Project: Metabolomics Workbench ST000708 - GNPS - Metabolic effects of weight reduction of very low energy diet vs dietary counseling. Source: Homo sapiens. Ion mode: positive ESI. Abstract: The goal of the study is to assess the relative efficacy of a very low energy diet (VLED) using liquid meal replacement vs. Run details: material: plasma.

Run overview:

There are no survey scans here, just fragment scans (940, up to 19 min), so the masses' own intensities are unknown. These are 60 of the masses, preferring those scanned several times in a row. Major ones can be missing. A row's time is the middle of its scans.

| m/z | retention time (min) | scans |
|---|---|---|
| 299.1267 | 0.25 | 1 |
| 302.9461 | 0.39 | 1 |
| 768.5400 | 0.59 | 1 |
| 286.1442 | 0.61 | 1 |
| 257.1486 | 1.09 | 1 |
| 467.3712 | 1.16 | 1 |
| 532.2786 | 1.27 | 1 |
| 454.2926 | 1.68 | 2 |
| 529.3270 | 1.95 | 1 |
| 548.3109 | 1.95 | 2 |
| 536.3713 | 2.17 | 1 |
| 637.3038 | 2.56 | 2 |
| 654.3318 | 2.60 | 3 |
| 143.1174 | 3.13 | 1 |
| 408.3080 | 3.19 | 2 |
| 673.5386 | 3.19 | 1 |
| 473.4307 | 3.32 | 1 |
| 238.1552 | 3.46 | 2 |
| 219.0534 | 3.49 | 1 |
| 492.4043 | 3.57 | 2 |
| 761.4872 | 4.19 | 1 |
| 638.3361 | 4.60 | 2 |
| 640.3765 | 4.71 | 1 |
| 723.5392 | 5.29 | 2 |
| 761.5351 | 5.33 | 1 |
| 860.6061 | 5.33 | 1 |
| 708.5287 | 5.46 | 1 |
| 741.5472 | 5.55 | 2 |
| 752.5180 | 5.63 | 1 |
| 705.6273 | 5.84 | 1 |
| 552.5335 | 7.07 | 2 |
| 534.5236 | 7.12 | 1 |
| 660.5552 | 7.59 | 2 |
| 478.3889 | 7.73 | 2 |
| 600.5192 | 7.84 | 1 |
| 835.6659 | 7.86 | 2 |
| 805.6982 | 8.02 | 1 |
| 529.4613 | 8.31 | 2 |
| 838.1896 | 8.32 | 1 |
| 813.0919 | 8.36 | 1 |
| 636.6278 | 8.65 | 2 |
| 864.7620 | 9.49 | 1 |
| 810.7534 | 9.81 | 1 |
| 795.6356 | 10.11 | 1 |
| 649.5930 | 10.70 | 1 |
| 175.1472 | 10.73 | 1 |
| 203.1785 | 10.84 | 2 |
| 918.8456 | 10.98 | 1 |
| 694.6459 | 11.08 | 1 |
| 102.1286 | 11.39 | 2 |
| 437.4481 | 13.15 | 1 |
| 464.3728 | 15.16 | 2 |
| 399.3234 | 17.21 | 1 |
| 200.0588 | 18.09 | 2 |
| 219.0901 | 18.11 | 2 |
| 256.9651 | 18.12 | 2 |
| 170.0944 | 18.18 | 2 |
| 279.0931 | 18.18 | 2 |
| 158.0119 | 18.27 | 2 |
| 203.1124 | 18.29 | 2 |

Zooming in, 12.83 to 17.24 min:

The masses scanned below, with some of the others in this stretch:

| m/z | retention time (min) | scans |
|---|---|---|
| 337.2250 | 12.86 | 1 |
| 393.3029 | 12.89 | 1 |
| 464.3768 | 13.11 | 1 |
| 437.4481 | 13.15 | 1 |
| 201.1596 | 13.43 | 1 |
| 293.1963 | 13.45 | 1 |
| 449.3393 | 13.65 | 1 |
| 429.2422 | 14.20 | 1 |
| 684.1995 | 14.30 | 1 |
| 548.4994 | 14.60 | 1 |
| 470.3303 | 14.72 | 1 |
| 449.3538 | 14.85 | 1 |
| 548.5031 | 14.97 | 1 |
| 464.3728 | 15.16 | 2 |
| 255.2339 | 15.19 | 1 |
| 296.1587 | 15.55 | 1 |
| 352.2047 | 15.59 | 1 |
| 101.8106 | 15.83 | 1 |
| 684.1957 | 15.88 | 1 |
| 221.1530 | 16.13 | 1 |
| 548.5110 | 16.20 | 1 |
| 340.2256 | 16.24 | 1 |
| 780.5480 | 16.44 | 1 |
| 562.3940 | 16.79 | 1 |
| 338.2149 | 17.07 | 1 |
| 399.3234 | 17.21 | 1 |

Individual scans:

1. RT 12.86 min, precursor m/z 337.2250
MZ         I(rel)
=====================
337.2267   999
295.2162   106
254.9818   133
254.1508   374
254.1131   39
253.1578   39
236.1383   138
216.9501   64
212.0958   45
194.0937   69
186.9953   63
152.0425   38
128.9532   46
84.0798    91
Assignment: Neutral losses: C2H2O to 295.2162. Small ions: 84.0798 C5H10N+. Formula: undetermined. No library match.

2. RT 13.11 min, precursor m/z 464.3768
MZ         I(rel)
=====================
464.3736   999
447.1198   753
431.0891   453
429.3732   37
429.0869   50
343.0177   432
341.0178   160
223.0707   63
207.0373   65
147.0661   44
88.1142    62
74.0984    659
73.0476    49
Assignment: Ion formula probably C28H50NO4+. This scan alone may not settle the call. Much of the strong signal is not assigned to this ion.

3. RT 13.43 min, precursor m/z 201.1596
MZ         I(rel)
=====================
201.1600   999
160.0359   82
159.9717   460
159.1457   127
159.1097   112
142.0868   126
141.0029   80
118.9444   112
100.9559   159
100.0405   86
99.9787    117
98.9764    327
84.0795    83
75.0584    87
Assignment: Ion formula probably C10H21N2O2+. This spectrum alone may not be enough to confirm it.

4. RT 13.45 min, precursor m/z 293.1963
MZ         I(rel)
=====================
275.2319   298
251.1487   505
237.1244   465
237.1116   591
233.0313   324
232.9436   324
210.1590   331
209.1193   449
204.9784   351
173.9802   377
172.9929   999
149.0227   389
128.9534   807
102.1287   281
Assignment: Neutral losses: C3H6 to 251.1487. Small ions: 102.1287 C6H16N+. Formula: undetermined. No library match.

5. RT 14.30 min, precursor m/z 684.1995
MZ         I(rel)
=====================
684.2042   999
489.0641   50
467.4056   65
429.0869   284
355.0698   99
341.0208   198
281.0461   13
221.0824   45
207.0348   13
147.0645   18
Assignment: Reads as siloxane background ion.

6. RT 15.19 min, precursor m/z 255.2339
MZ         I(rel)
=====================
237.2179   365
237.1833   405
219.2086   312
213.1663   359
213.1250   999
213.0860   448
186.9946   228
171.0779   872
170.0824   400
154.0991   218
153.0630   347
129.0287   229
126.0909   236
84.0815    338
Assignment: Formula: undetermined. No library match.

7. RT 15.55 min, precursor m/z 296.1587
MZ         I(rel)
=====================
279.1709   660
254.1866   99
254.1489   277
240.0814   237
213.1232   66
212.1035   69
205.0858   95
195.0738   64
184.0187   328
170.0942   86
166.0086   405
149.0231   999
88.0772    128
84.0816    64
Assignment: Neutral losses: C2H2O to 254.1489. Small ions: 84.0816 C5H10N+. Formula: undetermined. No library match.

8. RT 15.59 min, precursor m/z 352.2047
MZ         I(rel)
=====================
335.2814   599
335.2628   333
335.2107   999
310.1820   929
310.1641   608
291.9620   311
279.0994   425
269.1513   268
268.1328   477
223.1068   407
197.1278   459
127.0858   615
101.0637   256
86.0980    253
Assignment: Formula: undetermined. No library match.

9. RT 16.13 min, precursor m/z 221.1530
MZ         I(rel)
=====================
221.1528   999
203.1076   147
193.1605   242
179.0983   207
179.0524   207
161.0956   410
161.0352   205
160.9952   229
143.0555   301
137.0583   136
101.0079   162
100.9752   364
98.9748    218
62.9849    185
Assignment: Ion formula probably C14H21O2+.

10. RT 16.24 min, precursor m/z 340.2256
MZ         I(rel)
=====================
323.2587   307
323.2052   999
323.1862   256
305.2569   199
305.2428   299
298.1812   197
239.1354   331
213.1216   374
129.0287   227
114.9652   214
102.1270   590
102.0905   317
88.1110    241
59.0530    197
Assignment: Small ions: 102.1270 C6H16N+, 88.1110 C5H14N+. Formula: undetermined. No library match.

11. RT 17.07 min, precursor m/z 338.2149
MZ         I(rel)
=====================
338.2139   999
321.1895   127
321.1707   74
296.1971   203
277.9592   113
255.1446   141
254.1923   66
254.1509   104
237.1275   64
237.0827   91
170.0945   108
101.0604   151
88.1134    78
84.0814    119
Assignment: Neutral losses: NH3 to 321.1895. Small ions: 101.0604 C5H9O2+, 84.0814 C5H10N+. Formula: undetermined. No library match.

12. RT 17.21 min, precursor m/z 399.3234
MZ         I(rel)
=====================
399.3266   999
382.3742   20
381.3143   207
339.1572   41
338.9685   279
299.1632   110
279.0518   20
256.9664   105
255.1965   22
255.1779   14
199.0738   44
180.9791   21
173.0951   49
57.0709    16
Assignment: Neutral losses: H2O to 381.3143. Small ions: 57.0709 C4H9+. Formula: undetermined. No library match.

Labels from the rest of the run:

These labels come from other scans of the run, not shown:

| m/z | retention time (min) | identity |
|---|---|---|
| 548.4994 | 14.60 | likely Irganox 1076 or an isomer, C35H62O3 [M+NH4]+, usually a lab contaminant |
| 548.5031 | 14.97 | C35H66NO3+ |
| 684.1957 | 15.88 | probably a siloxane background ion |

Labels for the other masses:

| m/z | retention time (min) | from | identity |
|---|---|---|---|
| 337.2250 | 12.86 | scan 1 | no label |
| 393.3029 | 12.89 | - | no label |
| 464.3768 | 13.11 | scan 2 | tentatively C28H50NO4+ (the spectrum may be mixed) |
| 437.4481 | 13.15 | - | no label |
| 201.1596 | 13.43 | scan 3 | tentatively C10H21N2O2+ |
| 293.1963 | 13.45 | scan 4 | no label |
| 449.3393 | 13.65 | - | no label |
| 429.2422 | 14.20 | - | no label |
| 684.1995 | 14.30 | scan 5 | probably a siloxane background ion |
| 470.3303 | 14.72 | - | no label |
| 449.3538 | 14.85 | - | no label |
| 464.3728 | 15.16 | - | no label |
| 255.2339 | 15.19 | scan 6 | no label |
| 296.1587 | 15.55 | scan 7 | no label |
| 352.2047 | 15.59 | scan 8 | no label |
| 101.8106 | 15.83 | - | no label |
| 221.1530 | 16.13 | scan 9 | tentatively C14H21O2+ |
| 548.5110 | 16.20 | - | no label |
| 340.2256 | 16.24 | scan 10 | no label |
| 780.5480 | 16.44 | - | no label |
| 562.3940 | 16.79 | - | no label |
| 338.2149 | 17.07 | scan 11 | no label |
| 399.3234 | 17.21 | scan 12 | no label |